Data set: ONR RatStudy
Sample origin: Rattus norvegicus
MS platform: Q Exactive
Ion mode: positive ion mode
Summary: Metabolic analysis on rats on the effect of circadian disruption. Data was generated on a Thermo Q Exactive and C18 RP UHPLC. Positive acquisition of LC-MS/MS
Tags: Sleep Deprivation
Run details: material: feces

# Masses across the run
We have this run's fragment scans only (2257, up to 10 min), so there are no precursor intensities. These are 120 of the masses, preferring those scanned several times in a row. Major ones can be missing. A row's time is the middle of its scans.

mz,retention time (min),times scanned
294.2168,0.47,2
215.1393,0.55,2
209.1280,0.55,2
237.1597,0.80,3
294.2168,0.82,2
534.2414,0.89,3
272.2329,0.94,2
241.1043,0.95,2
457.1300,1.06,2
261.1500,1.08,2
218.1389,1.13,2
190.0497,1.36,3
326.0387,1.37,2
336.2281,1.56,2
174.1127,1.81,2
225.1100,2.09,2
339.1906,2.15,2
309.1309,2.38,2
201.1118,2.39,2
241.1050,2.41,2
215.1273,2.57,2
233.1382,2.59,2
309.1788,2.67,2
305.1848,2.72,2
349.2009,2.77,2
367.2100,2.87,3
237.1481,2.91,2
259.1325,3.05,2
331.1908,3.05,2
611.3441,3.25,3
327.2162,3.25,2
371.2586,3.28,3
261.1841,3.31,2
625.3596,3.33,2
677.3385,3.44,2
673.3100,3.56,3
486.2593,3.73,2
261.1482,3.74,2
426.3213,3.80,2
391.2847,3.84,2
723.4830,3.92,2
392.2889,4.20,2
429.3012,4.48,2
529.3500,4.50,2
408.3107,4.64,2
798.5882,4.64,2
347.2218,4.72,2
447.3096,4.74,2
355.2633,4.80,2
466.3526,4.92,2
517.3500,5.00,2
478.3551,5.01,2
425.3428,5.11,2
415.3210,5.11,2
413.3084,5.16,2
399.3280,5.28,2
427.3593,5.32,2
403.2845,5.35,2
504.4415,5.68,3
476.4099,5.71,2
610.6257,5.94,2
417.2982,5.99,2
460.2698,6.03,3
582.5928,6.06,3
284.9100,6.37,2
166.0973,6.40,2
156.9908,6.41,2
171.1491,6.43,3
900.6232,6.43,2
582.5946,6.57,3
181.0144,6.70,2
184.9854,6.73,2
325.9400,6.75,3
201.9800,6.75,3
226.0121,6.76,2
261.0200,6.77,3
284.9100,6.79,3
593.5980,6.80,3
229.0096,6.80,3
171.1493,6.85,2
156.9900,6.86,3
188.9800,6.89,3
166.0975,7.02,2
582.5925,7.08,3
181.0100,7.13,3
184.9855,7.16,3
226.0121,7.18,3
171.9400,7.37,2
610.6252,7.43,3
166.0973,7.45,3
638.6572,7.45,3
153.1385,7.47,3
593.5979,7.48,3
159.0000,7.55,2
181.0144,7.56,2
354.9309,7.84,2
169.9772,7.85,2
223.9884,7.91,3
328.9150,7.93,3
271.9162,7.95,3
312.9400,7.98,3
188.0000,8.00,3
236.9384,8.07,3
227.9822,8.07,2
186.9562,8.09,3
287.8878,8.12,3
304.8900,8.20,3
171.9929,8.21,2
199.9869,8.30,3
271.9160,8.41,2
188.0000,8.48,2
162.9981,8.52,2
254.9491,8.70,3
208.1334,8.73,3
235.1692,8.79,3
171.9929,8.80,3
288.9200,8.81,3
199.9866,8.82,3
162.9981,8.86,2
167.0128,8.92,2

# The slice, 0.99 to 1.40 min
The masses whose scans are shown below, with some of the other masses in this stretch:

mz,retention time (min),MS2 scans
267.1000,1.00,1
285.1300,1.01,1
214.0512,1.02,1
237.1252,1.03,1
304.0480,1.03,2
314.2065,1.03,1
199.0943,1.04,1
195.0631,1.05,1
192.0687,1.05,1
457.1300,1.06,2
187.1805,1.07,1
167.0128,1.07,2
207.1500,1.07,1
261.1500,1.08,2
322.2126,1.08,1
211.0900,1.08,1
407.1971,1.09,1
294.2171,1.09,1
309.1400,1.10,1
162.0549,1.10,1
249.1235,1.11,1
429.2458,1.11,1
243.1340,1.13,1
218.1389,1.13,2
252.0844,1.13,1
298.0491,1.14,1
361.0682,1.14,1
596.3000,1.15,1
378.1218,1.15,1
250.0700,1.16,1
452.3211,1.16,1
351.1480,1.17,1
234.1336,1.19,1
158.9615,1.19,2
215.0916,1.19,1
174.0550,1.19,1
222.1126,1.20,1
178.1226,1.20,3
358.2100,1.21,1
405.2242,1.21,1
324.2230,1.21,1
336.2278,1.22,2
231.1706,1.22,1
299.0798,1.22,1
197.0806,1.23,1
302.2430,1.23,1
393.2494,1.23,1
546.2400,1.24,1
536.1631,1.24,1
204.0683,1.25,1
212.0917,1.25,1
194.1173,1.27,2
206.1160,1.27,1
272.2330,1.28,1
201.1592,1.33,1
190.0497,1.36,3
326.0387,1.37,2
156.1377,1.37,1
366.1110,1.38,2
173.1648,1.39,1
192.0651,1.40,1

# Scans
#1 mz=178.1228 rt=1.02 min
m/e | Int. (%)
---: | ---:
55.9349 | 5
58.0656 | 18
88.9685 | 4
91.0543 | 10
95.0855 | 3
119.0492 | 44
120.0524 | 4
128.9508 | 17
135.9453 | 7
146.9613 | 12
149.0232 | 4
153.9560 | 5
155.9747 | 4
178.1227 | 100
[M]+ of C11H16NO; best candidate, uncertain: trimethyl(phenacyl)azanium, C[N+](C)(C)CC(=O)c1ccccc1. Estimated probability 0.60.
Structure candidates for C11H16NO [M]+, most likely first:
- trimethyl(phenacyl)azanium, C[N+](C)(C)CC(=O)c1ccccc1, p=0.60
- something else, p=0.40
Peak assignments:
- m/z 178.1227 C11H16NO+ (precursor)
- m/z 119.0492 C8H7O+ loss of C3H9N
- m/z 95.0855 C7H11+ loss of C4H5NO
- m/z 91.0543 C7H7+ loss of C4H9NO
- m/z 58.0656 C3H8N+ loss of C8H8O

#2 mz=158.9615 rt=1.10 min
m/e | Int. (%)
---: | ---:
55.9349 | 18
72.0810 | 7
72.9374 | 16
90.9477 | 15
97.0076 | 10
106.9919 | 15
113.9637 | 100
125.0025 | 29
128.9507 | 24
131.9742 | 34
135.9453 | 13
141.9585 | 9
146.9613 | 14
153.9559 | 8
Likely salt cluster ion. Estimated probability 0.80.

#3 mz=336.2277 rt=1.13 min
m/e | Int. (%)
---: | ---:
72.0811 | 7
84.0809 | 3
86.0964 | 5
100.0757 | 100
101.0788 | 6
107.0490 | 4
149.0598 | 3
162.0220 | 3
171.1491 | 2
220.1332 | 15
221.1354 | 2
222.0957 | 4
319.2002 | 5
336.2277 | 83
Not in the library, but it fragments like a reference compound (CC(=O)N(C)CCN(CCN(CCO)C(=O)c1ccccc1)C(C)=O) offset by -13.9793 = +H2 -O. Likely C18H29N3O3, observed as [M+H]+. The scaffold is a hypothesis.
Peak assignments:
- m/z 336.2277 C18H30N3O3+ (precursor)
- m/z 220.1332 C13H18NO2+ loss of C5H12N2O
- m/z 171.1491 C9H19N2O+ loss of C9H11NO2
- m/z 149.0598 C9H9O2+ loss of C9H21N3O
- m/z 100.0757 C5H10NO+
- m/z 86.0964 C5H12N+

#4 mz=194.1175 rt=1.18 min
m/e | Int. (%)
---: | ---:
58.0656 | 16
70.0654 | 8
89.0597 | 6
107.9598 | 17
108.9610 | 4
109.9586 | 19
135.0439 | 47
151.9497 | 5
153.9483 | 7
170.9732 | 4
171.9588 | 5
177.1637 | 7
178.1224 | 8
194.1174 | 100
Likely formula C11H15NO2 ([M+H]+, ion C11H16NO2+). Estimated probability 0.87.
Peak assignments:
- m/z 194.1174 C11H16NO2+ (precursor)
- m/z 135.0439 C8H7O2+ loss of C3H9N
- m/z 70.0654 C4H8N+ loss of C7H8O2
- m/z 58.0656 C3H8N+ loss of C8H8O2

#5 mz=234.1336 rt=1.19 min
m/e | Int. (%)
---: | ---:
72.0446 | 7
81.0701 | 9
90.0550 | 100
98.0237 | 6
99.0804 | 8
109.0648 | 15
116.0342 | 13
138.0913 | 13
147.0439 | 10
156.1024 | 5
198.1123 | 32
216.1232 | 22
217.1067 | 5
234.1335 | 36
Likely formula C10H19NO5 ([M+H]+, ion C10H20NO5+). Estimated probability 0.97.
Structure candidates for C10H19NO5 [M+H]+, most likely first:
- CC(O)C(C)(C)C(O)C(=O)NCCC(=O)O, p=0.22
- CC(C)(CCO)C(O)C(=O)NCCC(=O)O, p=0.09
- something else, p=0.69
Peak assignments:
- m/z 234.1335 C10H20NO5+ (precursor)
- m/z 217.1067 C10H17O5+ loss of NH3
- m/z 216.1232 C10H18NO4+ loss of H2O
- m/z 198.1123 C10H16NO3+ loss of 2 H2O
- m/z 156.1024 C8H14NO2+ loss of C2H6O3
- m/z 138.0913 C8H12NO+
- m/z 116.0342 C4H6NO3+ loss of C6H14O2
- m/z 109.0648 C7H9O+
- m/z 99.0804 C6H11O+ loss of C4H9NO4
- m/z 98.0237 C4H4NO2+
- m/z 90.0550 C3H8NO2+ loss of C7H12O3
- m/z 81.0701 C6H9+ loss of C4H11NO5
- m/z 72.0446 C3H6NO+ loss of C7H14O4

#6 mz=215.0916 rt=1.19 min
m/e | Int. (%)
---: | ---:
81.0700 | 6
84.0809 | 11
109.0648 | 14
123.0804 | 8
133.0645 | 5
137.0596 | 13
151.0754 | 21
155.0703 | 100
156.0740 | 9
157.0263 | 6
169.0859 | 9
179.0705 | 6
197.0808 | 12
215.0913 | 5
Formula C10H14O5 ([M+H]+), rings plus double bonds: 4. No structure assigned.
Peak assignments:
- m/z 215.0913 C10H15O5+ (precursor)
- m/z 197.0808 C10H13O4+ loss of H2O
- m/z 179.0705 C10H11O3+ loss of 2 H2O
- m/z 169.0859 C9H13O3+ loss of CH2O2
- m/z 155.0703 C8H11O3+ loss of C2H4O2
- m/z 151.0754 C9H11O2+ loss of CH2O2 + H2O
- m/z 137.0596 C8H9O2+ loss of C2H6O3
- m/z 133.0645 C9H9O+
- m/z 123.0804 C8H11O+ loss of C2H4O4
- m/z 109.0648 C7H9O+ loss of C3H6O4
- m/z 81.0700 C6H9+ loss of C4H6O5

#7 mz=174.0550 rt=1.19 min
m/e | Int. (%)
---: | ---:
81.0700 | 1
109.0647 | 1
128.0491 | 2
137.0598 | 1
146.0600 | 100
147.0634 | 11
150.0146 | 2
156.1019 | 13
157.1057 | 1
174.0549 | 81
Likely formula C10H7NO2 ([M+H]+, ion C10H8NO2+). Estimated probability 0.99.
Structure candidates for C10H7NO2 [M+H]+, most likely first:
- 2-quinolinecarboxylic acid, O=C(O)c1ccc2ccccc2n1, p=0.49
- something else, p=0.51
Peak assignments:
- m/z 174.0549 C10H8NO2+ (precursor)
- m/z 146.0600 C9H8NO+ loss of CO

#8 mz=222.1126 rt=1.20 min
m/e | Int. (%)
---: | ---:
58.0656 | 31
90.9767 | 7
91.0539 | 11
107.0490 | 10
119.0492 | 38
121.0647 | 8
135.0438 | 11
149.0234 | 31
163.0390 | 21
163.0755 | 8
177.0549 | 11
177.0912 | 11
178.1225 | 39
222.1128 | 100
Likely formula C12H15NO3 ([M+H]+, ion C12H16NO3+). Estimated probability 0.82.
Peak assignments:
- m/z 222.1128 C12H16NO3+ (precursor)
- m/z 178.1225 C11H16NO+ loss of CO2
- m/z 177.0912 C11H13O2+ loss of CH3NO
- m/z 177.0549 C10H9O3+ loss of C2H7N
- m/z 163.0755 C10H11O2+ loss of C2H5NO
- m/z 163.0390 C9H7O3+ loss of C3H9N
- m/z 149.0234 C8H5O3+ loss of C4H11N
- m/z 135.0438 C8H7O2+ loss of C4H9NO
- m/z 121.0647 C8H9O+ loss of C4H7NO2
- m/z 119.0492 C8H7O+ loss of C4H9NO2
- m/z 107.0490 C7H7O+ loss of C5H9NO2
- m/z 91.0539 C7H7+ loss of C5H9NO3
- m/z 58.0656 C3H8N+ loss of C9H8O3

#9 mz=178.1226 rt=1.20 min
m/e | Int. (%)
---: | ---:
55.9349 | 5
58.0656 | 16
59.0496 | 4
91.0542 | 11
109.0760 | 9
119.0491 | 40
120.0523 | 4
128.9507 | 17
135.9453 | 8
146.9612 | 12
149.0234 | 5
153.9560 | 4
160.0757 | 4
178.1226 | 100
Tentatively trimethyl(phenacyl)azanium, C[N+](C)(C)CC(=O)c1ccccc1 or a related isomer (C11H16NO, [M]+). Estimated probability 0.51.
Structure candidates for C11H16NO [M]+, most likely first:
- trimethyl(phenacyl)azanium, C[N+](C)(C)CC(=O)c1ccccc1, p=0.35
- something else, p=0.65
Peak assignments:
- m/z 178.1226 C11H16NO+ (precursor)
- m/z 119.0491 C8H7O+ loss of C3H9N
- m/z 91.0542 C7H7+ loss of C4H9NO
- m/z 59.0496 C3H7O+ loss of C8H9N
- m/z 58.0656 C3H8N+ loss of C8H8O

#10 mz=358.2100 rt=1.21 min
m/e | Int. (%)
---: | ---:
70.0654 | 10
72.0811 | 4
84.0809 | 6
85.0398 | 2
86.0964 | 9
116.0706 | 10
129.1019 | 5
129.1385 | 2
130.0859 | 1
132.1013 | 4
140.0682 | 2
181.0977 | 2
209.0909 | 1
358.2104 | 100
Elutes with scan 3, and together they fit one molecule, C18H29N3O3, as [M+H]+ there and [M+Na]+ here. Without that clue: Ion formula probably C15H28N5O5+. The call may need more than this one scan. Estimated probability 0.58.
Peak assignments:
- m/z 358.2104 C15H28N5O5+ (precursor)
- m/z 181.0977 C9H13N2O2+ loss of C6H15N3O3
- m/z 140.0682 C5H8N4O+•
- m/z 132.1013 C6H14NO2+
- m/z 130.0859 C6H12NO2+
- m/z 129.1385 C7H17N2+
- m/z 129.1019 C6H13N2O+
- m/z 116.0706 C5H10NO2+
- m/z 86.0964 C5H12N+
- m/z 85.0398 C3H5N2O+
- m/z 84.0809 C5H10N+
- m/z 72.0811 C4H10N+
- m/z 70.0654 C4H8N+

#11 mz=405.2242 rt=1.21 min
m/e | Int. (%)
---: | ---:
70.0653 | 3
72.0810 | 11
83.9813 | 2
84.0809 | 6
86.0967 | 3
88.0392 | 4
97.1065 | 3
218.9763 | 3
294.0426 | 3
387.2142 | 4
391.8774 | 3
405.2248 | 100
Neutral losses: H2O to 387.2142. By mass alone: 88.0392 C3H6NO2+, 86.0967 C5H12N+, 84.0809 C5H10N+, 72.0810 C4H10N+, 70.0653 C4H8N+. Possible markers: 86.0967 (leucine or isoleucine immonium), 84.0809 (lysine or pipecolate immonium), 70.0653 (proline immonium). Formula candidates: C18H33N2O8+, score 0.29.

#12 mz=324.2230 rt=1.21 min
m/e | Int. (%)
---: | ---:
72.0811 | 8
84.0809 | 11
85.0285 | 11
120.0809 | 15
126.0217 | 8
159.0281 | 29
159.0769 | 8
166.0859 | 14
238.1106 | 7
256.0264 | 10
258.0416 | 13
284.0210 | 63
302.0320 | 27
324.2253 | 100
By mass alone: 120.0809 C8H10N+, 85.0285 C4H5O2+, 84.0809 C5H10N+, 72.0811 C4H10N+. Possible markers: 120.0809 (phenylalanine immonium), 84.0809 (lysine or pipecolate immonium).

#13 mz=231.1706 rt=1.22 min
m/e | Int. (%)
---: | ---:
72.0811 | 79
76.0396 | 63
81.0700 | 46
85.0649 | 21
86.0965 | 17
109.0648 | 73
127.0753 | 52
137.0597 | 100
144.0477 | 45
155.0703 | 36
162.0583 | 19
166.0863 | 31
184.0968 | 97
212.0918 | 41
Ion formula probably C11H23N2O3+. A better scan would help confirm this. Some main peaks are unassigned, so the spectrum may be mixed.

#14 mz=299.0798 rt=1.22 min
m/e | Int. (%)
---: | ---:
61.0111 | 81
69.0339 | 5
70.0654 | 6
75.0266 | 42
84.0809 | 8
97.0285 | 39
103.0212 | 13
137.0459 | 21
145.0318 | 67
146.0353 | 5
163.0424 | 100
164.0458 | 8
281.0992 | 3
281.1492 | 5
5'-Methylthioinosine, C11H14N4O4S, [M+H]+, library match (level 2). SMILES CSCC1OC(n2cnc3c(=O)nc[nH]c32)C(O)C1O. (5-deoxyribonucleosides).
Peak assignments:
- m/z 163.0424 C6H11O3S+ (piece *C1OC(CSC)C(O)C1O)
- m/z 145.0318 C6H9O2S+ loss of C5H6N4O2
- m/z 137.0459 C5H5N4O+ (piece *n1cnc2c(=O)nc[nH]c21)
- m/z 103.0212 C4H7OS+ loss of C7H8N4O3
- m/z 97.0285 C5H5O2+
- m/z 75.0266 C3H7S+
- m/z 69.0339 C4H5O+
- m/z 61.0111 C2H5S+

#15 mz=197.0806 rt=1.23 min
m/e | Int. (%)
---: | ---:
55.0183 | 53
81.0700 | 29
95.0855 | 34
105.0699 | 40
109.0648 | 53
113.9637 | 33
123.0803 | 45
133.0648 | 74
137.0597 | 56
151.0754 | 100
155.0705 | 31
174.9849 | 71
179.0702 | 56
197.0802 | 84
Appears at about the same time as scan 6, and the two masses fit one molecule, C10H14O5, as [M+H]+ there and [M+H-H2O]+ here. Going by this scan only: Neutral losses: H2O to 179.0702, CH2O2 to 151.0754, C2H4O2 to 137.0597, CH2O2 + H2O to 133.0648. By mass alone: 105.0699 C8H9+, 95.0855 C7H11+, 81.0700 C6H9+, 55.0183 C3H3O+.

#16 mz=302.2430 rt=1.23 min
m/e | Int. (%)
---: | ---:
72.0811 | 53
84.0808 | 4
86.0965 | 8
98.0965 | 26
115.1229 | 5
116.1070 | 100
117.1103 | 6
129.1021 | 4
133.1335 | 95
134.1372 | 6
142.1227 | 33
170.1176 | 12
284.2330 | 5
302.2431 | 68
Likely formula C15H31N3O3 ([M+H]+, ion C15H32N3O3+). Estimated probability 0.85. Class: Carboxylic acids and derivatives.
Peak assignments:
- m/z 302.2431 C15H32N3O3+ (precursor)
- m/z 284.2330 C15H30N3O2+ loss of H2O
- m/z 170.1176 C9H16NO2+ loss of C6H16N2O
- m/z 142.1227 C8H16NO+ loss of C7H16N2O2
- m/z 133.1335 C6H17N2O+ loss of C9H15NO2
- m/z 116.1070 C6H14NO+ loss of C9H18N2O2
- m/z 115.1229 C6H15N2+ loss of C9H17NO3
- m/z 98.0965 C6H12N+
- m/z 86.0965 C5H12N+
- m/z 72.0811 C4H10N+

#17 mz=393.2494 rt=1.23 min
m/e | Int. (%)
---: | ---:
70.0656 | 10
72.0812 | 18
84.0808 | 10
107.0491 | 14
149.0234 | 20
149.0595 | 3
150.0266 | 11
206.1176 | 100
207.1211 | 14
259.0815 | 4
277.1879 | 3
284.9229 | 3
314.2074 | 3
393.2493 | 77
By mass alone: 84.0808 C5H10N+, 72.0812 C4H10N+, 70.0656 C4H8N+. Formula candidates: C20H33N4O4+, score 0.24.

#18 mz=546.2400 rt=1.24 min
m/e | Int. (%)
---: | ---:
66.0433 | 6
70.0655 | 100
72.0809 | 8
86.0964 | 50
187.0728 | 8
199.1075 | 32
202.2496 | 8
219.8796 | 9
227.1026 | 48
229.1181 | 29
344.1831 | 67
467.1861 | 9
Ion formula probably C22H36N5O11+. The call may need more than this one scan. Estimated probability 0.59.
Structure candidates for C22H35N5O11 [M+H]+, most likely first:
- CC(C)C(NC(=O)C(N)CC(=O)O)C(=O)N1CCCC1C(=O)NC(CO)C(=O)NC(CCC(=O)O)C(=O)O (in silico), p=0.12
- something else, p=0.88
Peak assignments:
- m/z 229.1181 C10H17N2O4+
- m/z 227.1026 C10H15N2O4+
- m/z 199.1075 C9H15N2O3+
- m/z 86.0964 C5H12N+
- m/z 72.0809 C4H10N+
- m/z 70.0655 C4H8N+

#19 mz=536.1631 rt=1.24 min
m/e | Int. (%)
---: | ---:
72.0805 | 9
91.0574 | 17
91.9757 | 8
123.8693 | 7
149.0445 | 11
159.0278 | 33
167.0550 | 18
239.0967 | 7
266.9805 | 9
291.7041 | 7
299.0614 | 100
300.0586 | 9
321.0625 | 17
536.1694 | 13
Likely siloxane background ion. A better scan would help confirm this. Estimated probability 0.93.

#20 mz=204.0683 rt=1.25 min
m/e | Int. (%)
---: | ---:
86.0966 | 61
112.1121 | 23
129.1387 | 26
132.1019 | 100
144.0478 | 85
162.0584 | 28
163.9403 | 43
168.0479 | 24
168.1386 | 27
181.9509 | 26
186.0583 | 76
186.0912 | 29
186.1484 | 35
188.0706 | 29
Ion formula probably C8H14NO3S+. The call may need more than this one scan. Estimated probability 0.70.
Peak assignments:
- m/z 186.0583 C8H12NO2S+ loss of H2O
- m/z 168.0479 C8H10NOS+ loss of 2 H2O
- m/z 162.0584 C6H12NO2S+ loss of C2H2O
- m/z 144.0478 C6H10NOS+ loss of C2H4O2
- m/z 132.1019 C6H14NO2+ loss of C2OS
- m/z 112.1121 C7H14N+ loss of CO3S
- m/z 86.0966 C5H12N+ loss of C3H2O3S

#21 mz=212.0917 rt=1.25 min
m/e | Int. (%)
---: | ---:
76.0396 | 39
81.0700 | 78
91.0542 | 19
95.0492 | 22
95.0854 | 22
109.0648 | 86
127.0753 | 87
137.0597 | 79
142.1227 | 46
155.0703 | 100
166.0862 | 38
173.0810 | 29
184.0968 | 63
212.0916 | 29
Composition C10H14NO4+; not identified further. Estimated probability 0.99. Class: Carboxylic acids and derivatives.
Peak assignments:
- m/z 212.0916 C10H14NO4+ (precursor)
- m/z 184.0968 C9H14NO3+ loss of CO
- m/z 173.0810 C8H13O4+ loss of C2HN
- m/z 166.0862 C9H12NO2+ loss of CH2O2
- m/z 155.0703 C8H11O3+ loss of C2H3NO
- m/z 137.0597 C8H9O2+ loss of C2H5NO2
- m/z 127.0753 C7H11O2+ loss of C3H3NO2
- m/z 109.0648 C7H9O+ loss of C3H5NO3
- m/z 95.0854 C7H11+ loss of C3H3NO4
- m/z 95.0492 C6H7O+ loss of C4H7NO3
- m/z 91.0542 C7H7+ loss of C3H7NO4
- m/z 81.0700 C6H9+ loss of C4H5NO4
- m/z 76.0396 C2H6NO2+ loss of C8H8O2

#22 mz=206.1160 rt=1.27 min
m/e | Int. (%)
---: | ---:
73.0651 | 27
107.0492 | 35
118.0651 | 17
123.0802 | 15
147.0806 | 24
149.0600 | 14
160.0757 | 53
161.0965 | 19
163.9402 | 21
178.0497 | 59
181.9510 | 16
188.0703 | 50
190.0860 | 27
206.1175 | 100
Ion formula probably C12H16NO2+. A better scan would help confirm this. Estimated probability 0.58.
Peak assignments:
- m/z 206.1175 C12H16NO2+ (precursor)
- m/z 190.0860 C11H12NO2+ loss of CH4
- m/z 161.0965 C11H13O+ loss of CH3NO
- m/z 160.0757 C10H10NO+ loss of C2H6O
- m/z 149.0600 C9H9O2+ loss of C3H7N
- m/z 147.0806 C10H11O+ loss of C2H5NO
- m/z 123.0802 C8H11O+ loss of C4H5NO
- m/z 118.0651 C8H8N+ loss of C4H8O2
- m/z 107.0492 C7H7O+ loss of C5H9NO
- m/z 73.0651 C4H9O+ loss of C8H7NO

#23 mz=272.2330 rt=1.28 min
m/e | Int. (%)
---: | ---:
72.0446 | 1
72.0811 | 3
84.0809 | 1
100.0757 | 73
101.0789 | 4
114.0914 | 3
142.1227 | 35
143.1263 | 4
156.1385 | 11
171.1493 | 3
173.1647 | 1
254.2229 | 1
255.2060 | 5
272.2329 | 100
Likely formula C14H29N3O2 ([M+H]+, ion C14H30N3O2+). Estimated probability 0.81.
Structure candidates for C14H29N3O2 [M+H]+, most likely first:
- CCCCC(=O)NCCCCNCCCNC(C)=O (in silico), p=0.16
- CCCCC(=O)NCCCNCCCCNC(C)=O (in silico), p=0.05
- something else, p=0.79
Peak assignments:
- m/z 272.2329 C14H30N3O2+ (precursor)
- m/z 255.2060 C14H27N2O2+ loss of NH3
- m/z 156.1385 C9H18NO+ loss of C5H12N2O
- m/z 142.1227 C8H16NO+ loss of C6H14N2O
- m/z 114.0914 C6H12NO+ loss of C8H18N2O
- m/z 100.0757 C5H10NO+ loss of C9H20N2O

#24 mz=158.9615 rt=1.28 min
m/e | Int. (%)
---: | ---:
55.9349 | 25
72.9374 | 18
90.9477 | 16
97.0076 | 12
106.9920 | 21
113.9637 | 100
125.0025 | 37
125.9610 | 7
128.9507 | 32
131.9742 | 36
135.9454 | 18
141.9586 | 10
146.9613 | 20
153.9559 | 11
Likely salt cluster ion. Estimated probability 0.80.

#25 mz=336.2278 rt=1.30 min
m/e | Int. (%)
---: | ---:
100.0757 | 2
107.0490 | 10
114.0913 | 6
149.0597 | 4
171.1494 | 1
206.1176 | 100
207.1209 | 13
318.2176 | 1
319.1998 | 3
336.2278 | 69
Likely formula C18H29N3O3 ([M+H]+, ion C18H30N3O3+). Estimated probability 0.99. Class: Phenols.
Structure candidates for C18H29N3O3 [M+H]+, most likely first:
- CC(=O)NCCCCNCCCNC(=O)CCc1ccc(O)cc1 (in silico), p=0.22
- something else, p=0.78
Peak assignments:
- m/z 336.2278 C18H30N3O3+ (precursor)
- m/z 206.1176 C12H16NO2+ loss of C6H14N2O
- m/z 149.0597 C9H9O2+ loss of C9H21N3O
- m/z 114.0913 C6H12NO+
- m/z 107.0490 C7H7O+

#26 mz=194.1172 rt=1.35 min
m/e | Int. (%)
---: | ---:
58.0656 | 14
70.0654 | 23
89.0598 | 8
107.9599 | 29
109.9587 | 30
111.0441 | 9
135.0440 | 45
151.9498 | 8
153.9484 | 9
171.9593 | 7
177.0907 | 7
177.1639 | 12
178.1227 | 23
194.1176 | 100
Likely formula C11H15NO2 ([M+H]+, ion C11H16NO2+).

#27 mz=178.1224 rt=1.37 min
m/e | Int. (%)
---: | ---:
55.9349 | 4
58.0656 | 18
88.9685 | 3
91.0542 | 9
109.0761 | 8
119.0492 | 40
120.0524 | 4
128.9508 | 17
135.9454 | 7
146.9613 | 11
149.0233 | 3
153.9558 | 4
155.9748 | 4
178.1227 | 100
[M]+ of C11H16NO; best candidate, uncertain: trimethyl(phenacyl)azanium, C[N+](C)(C)CC(=O)c1ccccc1. Estimated probability 0.60.
Structure candidates for C11H16NO [M]+, most likely first:
- trimethyl(phenacyl)azanium, C[N+](C)(C)CC(=O)c1ccccc1, p=0.60
- something else, p=0.40
Peak assignments:
- m/z 178.1227 C11H16NO+ (precursor)
- m/z 119.0492 C8H7O+ loss of C3H9N
- m/z 91.0542 C7H7+ loss of C4H9NO
- m/z 58.0656 C3H8N+ loss of C8H8O

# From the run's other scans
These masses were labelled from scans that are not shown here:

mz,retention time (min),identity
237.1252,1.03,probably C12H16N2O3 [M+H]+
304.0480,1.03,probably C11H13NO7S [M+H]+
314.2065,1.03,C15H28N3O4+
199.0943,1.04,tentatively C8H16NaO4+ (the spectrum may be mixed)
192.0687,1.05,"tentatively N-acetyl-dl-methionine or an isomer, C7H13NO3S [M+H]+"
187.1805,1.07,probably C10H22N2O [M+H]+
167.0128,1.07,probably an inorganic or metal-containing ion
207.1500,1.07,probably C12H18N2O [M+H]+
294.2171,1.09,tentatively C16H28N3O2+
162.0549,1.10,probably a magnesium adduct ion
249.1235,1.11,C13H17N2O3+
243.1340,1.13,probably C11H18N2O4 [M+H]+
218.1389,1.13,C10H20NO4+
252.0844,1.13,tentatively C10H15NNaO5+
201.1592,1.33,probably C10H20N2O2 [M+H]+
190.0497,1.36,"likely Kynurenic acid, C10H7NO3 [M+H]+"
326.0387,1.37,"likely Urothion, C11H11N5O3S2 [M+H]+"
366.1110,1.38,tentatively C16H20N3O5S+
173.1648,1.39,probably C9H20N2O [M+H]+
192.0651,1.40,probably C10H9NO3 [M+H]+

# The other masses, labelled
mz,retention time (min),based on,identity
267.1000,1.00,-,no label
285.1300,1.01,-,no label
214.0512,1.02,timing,probably [M+Na]+ of the molecule that gives 192.0687 (tentatively N-acetyl-dl-methionine or an isomer)
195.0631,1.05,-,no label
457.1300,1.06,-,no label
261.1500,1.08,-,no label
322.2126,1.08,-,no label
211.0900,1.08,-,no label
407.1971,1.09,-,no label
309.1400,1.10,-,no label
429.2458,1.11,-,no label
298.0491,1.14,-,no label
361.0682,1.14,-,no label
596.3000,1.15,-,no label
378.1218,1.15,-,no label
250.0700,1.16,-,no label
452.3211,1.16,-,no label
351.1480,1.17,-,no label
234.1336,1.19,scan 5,probably C10H19NO5 [M+H]+
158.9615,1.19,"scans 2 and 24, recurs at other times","probably a salt cluster ion (perhaps background, or a peak's tail)"
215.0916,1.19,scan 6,probably C10H14O5 [M+H]+
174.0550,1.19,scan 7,probably C10H7NO2 [M+H]+
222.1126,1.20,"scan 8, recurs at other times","probably C12H15NO3 [M+H]+ (perhaps background, or a peak's tail)"
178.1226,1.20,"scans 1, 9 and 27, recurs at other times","tentatively trimethyl(phenacyl)azanium, C11H16NO [M]+ (perhaps background, or a peak's tail)"
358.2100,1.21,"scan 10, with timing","tentatively C15H28N5O5+, though it may just be [M+Na]+ of the molecule that gives 336.2278 (C18H29N3O3)"
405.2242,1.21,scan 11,no label
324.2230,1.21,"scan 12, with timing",probably [M+Na]+ of the molecule that gives 302.2430 (C15H31N3O3)
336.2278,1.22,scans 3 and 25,probably C18H29N3O3 [M+H]+
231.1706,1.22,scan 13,tentatively C11H23N2O3+ (the spectrum may be mixed)
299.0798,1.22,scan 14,"putatively 5'-Methylthioinosine, C11H14N4O4S [M+H]+"
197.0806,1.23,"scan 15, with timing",probably [M+H-H2O]+ of the molecule that gives 215.0916 (C10H14O5)
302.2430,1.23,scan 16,probably C15H31N3O3 [M+H]+
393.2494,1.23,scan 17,no label
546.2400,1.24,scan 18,tentatively C22H36N5O11+
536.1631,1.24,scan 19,probably a siloxane background ion
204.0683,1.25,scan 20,tentatively C8H14NO3S+
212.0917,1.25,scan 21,C10H14NO4+
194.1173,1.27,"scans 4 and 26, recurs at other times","probably C11H15NO2 [M+H]+ (perhaps background, or a peak's tail)"
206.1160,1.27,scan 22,tentatively C12H16NO2+
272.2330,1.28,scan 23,probably C14H29N3O2 [M+H]+
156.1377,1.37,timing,probably [M+H-NH3]+ of the molecule that gives 173.1648 (C9H20N2O)

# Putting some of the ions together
- At 1.05 min, 2 masses probably come from one molecule, tentatively N-acetyl-dl-methionine or an isomer (C7H13NO3S): 192.0687 [M+H]+ and 214.0512 [M+Na]+.
- At 1.19 min, 2 masses probably come from one molecule, C10H14O5: 215.0916 [M+H]+ and 197.0806 [M+H-H2O]+.
- At 1.23 min, 2 masses probably come from one molecule, C15H31N3O3: 302.2430 [M+H]+ and 324.2230 [M+Na]+.
- At 1.39 min, 2 masses probably come from one molecule, C9H20N2O: 173.1648 [M+H]+ and 156.1377 [M+H-NH3]+.